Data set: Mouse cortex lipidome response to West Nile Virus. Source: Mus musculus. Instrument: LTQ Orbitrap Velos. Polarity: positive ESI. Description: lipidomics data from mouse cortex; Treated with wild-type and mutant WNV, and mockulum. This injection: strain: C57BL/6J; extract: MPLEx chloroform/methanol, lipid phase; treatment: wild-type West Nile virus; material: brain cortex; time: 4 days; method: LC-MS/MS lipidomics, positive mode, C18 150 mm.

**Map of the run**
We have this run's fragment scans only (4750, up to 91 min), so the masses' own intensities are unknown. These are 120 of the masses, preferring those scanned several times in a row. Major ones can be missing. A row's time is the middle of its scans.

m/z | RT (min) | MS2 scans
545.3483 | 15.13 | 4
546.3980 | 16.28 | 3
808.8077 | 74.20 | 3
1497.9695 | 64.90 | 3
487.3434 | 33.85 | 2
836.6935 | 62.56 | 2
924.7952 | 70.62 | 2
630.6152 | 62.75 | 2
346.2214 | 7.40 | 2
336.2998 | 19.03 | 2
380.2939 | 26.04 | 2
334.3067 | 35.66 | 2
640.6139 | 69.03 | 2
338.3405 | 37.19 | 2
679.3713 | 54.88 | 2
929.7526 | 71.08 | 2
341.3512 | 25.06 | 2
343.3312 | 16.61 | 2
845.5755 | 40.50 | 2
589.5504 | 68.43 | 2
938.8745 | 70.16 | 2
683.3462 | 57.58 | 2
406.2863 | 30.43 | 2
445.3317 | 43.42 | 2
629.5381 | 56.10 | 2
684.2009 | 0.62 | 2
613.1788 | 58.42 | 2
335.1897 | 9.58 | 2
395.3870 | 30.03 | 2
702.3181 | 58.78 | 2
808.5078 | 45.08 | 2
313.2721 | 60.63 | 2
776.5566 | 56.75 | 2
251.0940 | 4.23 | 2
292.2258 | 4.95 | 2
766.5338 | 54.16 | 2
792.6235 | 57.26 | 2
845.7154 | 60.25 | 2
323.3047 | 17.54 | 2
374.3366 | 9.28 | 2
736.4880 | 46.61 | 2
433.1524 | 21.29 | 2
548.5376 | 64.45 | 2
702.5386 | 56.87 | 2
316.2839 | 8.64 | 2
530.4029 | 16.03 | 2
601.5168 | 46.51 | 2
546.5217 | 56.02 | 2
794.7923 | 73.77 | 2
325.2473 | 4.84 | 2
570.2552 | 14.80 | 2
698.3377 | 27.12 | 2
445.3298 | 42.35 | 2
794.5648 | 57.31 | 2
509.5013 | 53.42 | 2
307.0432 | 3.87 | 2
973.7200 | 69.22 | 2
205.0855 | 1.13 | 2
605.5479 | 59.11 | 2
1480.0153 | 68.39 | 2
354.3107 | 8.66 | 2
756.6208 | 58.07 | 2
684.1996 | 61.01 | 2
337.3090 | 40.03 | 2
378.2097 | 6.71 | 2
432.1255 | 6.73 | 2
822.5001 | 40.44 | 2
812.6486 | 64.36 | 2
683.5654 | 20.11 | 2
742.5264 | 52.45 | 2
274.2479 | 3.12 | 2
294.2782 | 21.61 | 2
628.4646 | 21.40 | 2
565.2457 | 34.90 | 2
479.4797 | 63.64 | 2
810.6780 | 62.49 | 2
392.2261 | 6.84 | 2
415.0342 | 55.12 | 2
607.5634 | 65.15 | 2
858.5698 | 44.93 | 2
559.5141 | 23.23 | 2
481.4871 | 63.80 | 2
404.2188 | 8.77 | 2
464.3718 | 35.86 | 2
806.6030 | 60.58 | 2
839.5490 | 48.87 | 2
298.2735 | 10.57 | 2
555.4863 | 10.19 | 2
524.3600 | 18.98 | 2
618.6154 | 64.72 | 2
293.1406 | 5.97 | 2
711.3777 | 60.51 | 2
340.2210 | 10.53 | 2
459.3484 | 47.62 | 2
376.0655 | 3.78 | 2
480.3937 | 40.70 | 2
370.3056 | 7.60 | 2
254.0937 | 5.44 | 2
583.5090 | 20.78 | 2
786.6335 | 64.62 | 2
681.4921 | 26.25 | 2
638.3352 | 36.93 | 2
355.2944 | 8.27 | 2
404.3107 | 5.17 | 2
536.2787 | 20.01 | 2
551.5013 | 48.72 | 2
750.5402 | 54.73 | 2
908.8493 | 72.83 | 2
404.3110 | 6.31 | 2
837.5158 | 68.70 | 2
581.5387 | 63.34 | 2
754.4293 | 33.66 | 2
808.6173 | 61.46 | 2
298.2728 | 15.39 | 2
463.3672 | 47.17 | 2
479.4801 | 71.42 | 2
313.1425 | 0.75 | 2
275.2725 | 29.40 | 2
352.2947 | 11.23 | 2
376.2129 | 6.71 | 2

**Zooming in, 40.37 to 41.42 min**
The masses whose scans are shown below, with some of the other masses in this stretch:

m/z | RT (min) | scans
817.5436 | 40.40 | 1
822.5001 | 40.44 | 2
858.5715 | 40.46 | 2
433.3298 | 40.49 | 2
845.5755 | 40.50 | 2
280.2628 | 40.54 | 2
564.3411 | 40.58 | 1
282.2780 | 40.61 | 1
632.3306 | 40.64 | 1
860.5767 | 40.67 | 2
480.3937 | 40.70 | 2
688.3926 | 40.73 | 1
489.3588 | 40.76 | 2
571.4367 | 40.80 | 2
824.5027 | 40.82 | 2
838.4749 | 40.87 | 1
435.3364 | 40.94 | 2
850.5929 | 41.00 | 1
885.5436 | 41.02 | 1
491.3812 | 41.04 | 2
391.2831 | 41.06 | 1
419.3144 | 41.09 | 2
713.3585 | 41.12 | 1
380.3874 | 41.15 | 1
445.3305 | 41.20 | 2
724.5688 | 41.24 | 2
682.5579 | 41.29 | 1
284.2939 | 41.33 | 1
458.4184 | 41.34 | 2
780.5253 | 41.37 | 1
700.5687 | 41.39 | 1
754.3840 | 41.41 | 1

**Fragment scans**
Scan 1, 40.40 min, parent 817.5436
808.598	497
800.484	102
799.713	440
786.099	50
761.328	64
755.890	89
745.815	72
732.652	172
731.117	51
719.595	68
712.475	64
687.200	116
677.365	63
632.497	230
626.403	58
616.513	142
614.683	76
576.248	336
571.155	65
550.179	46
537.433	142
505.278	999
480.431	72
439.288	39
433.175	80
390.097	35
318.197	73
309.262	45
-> Best ion formula, uncertain: C48H73N4O7+. This ion alone may not settle the call.

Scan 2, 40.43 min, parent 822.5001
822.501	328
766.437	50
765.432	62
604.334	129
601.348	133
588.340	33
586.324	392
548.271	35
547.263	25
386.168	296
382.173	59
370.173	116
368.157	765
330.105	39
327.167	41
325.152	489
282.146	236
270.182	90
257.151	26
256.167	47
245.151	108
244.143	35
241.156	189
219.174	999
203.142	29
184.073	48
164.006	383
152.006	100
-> Ion C48H69N3NaO7+, likely [M+Na]+ of C48H69N3O7; structure open. (p = 0.88).
Ranked candidates for C48H69N3O7 [M+Na]+: 7% CC(C)(C)c1cc(Cn2c(=O)n(Cc3cc(C(C)(C)C)c(O)c(C(C)(C)C)c3)c(=O)n(Cc3cc(C(C)(C)C)c(O)c(C(C)(C)CO)c3)c2=O)cc(C(C)(C)C)c1O (in silico) | 4% CC(C)(C)c1cc(Cn2c(=O)n(Cc3cc(C(C)(C)C)c(O)c(C(C)(C)C)c3)c(=O)n(C(O)c3cc(C(C)(C)C)c(O)c(C(C)(C)C)c3)c2=O)cc(C(C)(C)C)c1O (in silico) | 4% CC(C)(C)c1cc(Cn2c(=O)n(Cc3cc(C(C)(C)C)c(O)c(C(C)(C)C)c3)c(=O)n(Cc3cc(C(C)(C)C)c(O)c(C(C)(C)C)c3O)c2=O)cc(C(C)(C)C)c1O (in silico) | 85% other
Fragment ions: 822.501 precursor | 766.437 C44H61N3NaO7+ | 601.348 C36H50NaO6+ | 386.168 C18H25N3NaO5+ | 382.173 C19H25N3NaO4+ | 370.173 C18H25N3NaO4+ | 368.157 C18H23N3NaO4+ | 327.167 C17H24N2NaO3+ | 325.152 C17H22N2NaO3+ | 270.182 C16H25NNaO+ | 256.167 C15H23NNaO+ | 245.151 C14H22NaO2+ | 241.156 C15H22NaO+ | 219.174 C15H23O+ | 164.006 C4H3N3NaO3+ | 152.006 C3H3N3NaO3+

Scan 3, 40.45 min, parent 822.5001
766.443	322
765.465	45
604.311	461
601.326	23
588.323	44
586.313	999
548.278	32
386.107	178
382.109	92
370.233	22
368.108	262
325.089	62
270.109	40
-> Ion C48H69N3NaO7+, likely [M+Na]+ of C48H69N3O7; structure open. This scan alone may not settle the call. (p = 0.83).
Ranked candidates for C48H69N3O7 [M+Na]+: 5% CC(C)(C)c1cc(Cn2c(=O)n(Cc3cc(C(C)(C)C)c(O)c(C(C)(C)C)c3)c(=O)n(Cc3cc(C(C)(C)C)c(O)c(C(C)(C)CO)c3)c2=O)cc(C(C)(C)C)c1O (in silico) | 3% CC(C)(C)c1cc(Cn2c(=O)n(Cc3cc(C(C)(C)C)c(O)c(C(C)(C)C)c3)c(=O)n(C(O)c3cc(C(C)(C)C)c(O)c(C(C)(C)C)c3)c2=O)cc(C(C)(C)C)c1O (in silico) | 3% CC(C)(C)c1cc(Cn2c(=O)n(Cc3cc(C(C)(C)C)c(O)c(C(C)(C)C)c3)c(=O)n(Cc3cc(C(C)(C)C)c(O)c(C(C)(C)C)c3O)c2=O)cc(C(C)(C)C)c1O (in silico) | 89% other
Fragment ions: 382.109 C24H16NO4+ | 368.108 C18H19NNaO6+

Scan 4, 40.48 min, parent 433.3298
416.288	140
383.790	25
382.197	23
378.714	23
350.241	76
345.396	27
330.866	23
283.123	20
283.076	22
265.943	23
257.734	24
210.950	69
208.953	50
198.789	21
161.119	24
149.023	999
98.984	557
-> Best ion formula, uncertain: C27H45O4+. (p = 0.58).
Ranked candidates for C27H44O4 [M+H]+: 16% 2-O-decyl 1-O-nonyl benzene-1,2-dicarboxylate, CCCCCCCCCCOC(=O)c1ccccc1C(=O)OCCCCCCCCC | 84% other
Fragment ions: 149.023 C8H5O3+

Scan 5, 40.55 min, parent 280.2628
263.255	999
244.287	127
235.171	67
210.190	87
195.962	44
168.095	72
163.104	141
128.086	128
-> Best ion formula, uncertain: C18H34NO+. Some main peaks are unassigned, so the spectrum may be mixed.

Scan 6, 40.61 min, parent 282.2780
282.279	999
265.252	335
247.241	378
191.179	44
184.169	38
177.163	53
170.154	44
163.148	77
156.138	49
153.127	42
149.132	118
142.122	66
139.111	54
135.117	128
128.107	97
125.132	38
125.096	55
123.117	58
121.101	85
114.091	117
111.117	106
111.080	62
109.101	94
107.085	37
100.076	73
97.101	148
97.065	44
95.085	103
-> A weak lead: FA 18:1 amide, C18H35NO, [M+H]+. (p = 0.53).
Fragment ions: 282.279 precursor | 265.252 C18H33O+ | 247.241 C18H31+ | 184.169 C11H22NO+ | 170.154 C10H20NO+ | 156.138 C9H18NO+ | 153.127 C10H17O+ | 149.132 C11H17+ | 142.122 C8H16NO+ | 139.111 C9H15O+ | 135.117 C10H15+ | 128.107 C7H14NO+ | 125.132 C9H17+ | 125.096 C8H13O+ | 123.117 C9H15+ | 121.101 C9H13+ | 114.091 C6H12NO+ | 111.117 C8H15+ | 111.080 C7H11O+ | 109.101 C8H13+ | 107.085 C8H11+ | 100.076 C5H10NO+ | 97.101 C7H13+ | 97.065 C6H9O+ | 95.085 C7H11+

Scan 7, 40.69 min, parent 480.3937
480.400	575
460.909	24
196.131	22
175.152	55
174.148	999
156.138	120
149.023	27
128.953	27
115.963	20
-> Formula candidates: C29H55NO2P+, score 0.11.

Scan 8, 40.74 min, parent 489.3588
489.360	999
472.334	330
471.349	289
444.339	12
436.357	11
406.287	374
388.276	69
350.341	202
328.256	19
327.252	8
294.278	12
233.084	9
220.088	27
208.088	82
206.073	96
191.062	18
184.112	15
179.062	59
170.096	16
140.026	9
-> Formula candidates: C25H47F2N4O3+, score 0.24; C30H50ClN2O+, score 0.23. Neutral losses: NH3 to 472.334, H2O to 471.349.

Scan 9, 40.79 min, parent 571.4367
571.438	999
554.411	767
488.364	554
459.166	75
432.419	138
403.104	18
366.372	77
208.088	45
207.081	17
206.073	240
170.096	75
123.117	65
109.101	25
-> Formula candidates: C35H60N2O2P+, score 0.53. Under C35H60N2O2P+: fragment formulas: 554.411 C35H57NO2P+, 488.364 C30H51NO2P+. Neutral losses: NH3 to 554.411.

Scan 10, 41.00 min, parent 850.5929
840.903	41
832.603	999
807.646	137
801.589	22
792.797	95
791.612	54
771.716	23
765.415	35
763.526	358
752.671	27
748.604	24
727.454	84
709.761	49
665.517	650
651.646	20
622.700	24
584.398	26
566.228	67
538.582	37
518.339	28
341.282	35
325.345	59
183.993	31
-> Best ion formula, uncertain: C48H85NO9P+. This scan alone may not settle the call.

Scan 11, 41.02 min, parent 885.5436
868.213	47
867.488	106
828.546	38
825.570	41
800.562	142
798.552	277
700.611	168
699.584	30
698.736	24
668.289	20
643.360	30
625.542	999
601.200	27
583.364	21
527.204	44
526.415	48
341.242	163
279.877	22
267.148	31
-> The ion is C47H82O13P+. This scan alone may not settle the call.

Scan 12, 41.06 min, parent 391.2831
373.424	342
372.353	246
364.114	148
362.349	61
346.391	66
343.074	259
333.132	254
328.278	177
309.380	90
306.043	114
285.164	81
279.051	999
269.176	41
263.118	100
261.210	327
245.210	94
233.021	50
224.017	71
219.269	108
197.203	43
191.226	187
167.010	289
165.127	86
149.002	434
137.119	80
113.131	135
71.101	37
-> Best ion formula, uncertain: C24H39O4+. This scan alone may not settle the call. Some main peaks are unassigned, so the spectrum may be mixed.

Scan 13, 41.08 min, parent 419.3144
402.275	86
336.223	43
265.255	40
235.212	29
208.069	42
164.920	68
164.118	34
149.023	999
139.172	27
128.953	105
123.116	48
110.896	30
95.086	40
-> Ion C26H43O4+, likely [M+H]+ of C26H42O4; structure open. (p = 0.75). Likely class: Benzene and substituted derivatives. This scan alone may not settle the call.
Ranked candidates for C26H42O4 [M+H]+: 22% Diisononyl phthalate, CC(C)CCCCCCOC(=O)c1ccccc1C(=O)OCCCCCCC(C)C | 6% Octyl decyl phthalate, CCCCCCCCCCOC(=O)c1ccccc1C(=O)OCCCCCCCC | 4% 2-(16-methylheptadecoxycarbonyl)benzoic acid, CC(C)CCCCCCCCCCCCCCCOC(=O)c1ccccc1C(=O)O | 4% Dinonyl phthalate, CCCCCCCCCOC(=O)c1ccccc1C(=O)OCCCCCCCCC | 4% 2-octadecoxycarbonylbenzoic acid, CCCCCCCCCCCCCCCCCCOC(=O)c1ccccc1C(=O)O | 60% other
Fragment ions: 149.023 C8H5O3+ | 123.116 C9H15+ | 95.086 C7H11+

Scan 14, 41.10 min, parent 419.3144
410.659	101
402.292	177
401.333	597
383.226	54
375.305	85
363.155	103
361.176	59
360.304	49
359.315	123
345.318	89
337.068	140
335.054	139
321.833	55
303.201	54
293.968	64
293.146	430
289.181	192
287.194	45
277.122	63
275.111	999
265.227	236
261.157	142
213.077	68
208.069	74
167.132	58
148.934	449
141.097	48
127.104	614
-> The ion is C26H43O4+. This scan alone may not settle the call. Some main peaks are unassigned, so the spectrum may be mixed.

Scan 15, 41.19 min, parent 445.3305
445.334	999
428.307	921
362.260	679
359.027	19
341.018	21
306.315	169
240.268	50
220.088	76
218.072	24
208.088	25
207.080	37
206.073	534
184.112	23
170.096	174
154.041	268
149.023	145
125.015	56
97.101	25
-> Formula candidates: C28H46ClN2+, score 0.29. By mass alone: 170.096 C12H12N+.

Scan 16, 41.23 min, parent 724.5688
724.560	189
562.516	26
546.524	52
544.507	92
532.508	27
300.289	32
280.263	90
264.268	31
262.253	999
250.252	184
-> A weak lead: HexCer 36:3;O2, C42H77NO8, [M+H]+. (p = 0.64).
Fragment ions: 546.524 C36H68NO2+ | 544.507 C36H66NO2+ | 280.263 C18H34NO+ | 262.253 C18H32N+ | 250.252 C17H32N+

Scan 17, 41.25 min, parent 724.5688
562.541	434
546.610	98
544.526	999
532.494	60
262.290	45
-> The ion is C42H78NO8+. This scan alone may not settle the call.

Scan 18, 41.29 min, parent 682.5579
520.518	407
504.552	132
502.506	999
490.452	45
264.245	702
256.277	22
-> Best ion formula, uncertain: C40H76NO7+. (p = 0.50).
Fragment ions: 504.552 C35H70N+

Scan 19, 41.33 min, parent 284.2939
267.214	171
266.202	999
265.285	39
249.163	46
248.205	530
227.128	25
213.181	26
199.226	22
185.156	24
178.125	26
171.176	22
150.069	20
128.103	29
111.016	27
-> Best ion formula, uncertain: C18H38NO+. This scan alone may not settle the call. Some main peaks are unassigned, so the spectrum may be mixed.

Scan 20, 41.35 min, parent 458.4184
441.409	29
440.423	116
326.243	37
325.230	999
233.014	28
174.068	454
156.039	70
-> The ion is C27H56NO4+. This scan alone may not settle the call.

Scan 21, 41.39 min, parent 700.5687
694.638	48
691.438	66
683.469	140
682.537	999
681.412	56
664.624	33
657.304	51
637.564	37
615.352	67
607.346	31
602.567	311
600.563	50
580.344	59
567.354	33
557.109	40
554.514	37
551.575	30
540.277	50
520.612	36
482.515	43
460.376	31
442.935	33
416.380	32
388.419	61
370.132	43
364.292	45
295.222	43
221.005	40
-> Best ion formula, uncertain: C40H78NO8+. This scan alone may not settle the call. (p = 0.85).
Fragment ions: 682.537 C40H74O8+•

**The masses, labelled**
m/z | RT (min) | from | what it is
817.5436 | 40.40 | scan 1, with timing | probably [M+NH4]+ of the molecule that gives 822.5001 (C48H69N3O7)
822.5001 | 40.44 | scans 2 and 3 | probably C48H69N3O7 [M+Na]+
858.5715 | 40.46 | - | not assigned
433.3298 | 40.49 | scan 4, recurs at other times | tentatively C27H45O4+ (perhaps background, or a peak's tail)
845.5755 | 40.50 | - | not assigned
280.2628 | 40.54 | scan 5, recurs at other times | tentatively C18H34NO+ (the spectrum may be mixed) (perhaps background, or a peak's tail)
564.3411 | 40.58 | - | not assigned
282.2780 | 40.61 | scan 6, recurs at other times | tentatively FA 18:1 amide, C18H35NO [M+H]+, usually a lab contaminant (perhaps background, or a peak's tail)
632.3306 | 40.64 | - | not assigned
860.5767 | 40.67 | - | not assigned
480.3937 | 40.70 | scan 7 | not assigned
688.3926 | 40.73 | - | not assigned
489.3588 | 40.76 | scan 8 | not assigned
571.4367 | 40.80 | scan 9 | not assigned
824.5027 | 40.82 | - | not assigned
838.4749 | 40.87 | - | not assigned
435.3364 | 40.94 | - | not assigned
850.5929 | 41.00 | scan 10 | tentatively C48H85NO9P+
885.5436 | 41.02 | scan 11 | probably C47H82O13P+
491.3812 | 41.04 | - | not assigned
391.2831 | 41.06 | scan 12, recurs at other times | tentatively C24H39O4+ (the spectrum may be mixed) (perhaps background, or a peak's tail)
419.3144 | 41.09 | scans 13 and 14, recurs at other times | probably C26H42O4 [M+H]+ (perhaps background, or a peak's tail)
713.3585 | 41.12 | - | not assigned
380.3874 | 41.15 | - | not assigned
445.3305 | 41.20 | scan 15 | not assigned
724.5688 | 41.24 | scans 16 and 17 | tentatively HexCer 36:3;O2, C42H77NO8 [M+H]+
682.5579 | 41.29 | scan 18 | tentatively C40H76NO7+
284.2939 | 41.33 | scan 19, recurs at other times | tentatively C18H38NO+ (the spectrum may be mixed) (perhaps background, or a peak's tail)
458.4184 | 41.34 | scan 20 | probably C27H56NO4+
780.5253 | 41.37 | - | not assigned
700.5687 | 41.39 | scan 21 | tentatively C40H78NO8+
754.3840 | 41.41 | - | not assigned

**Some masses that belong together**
- At 40.44 min, 2 masses probably come from one molecule, C48H69N3O7: 822.5001 [M+Na]+ and 817.5436 [M+NH4]+.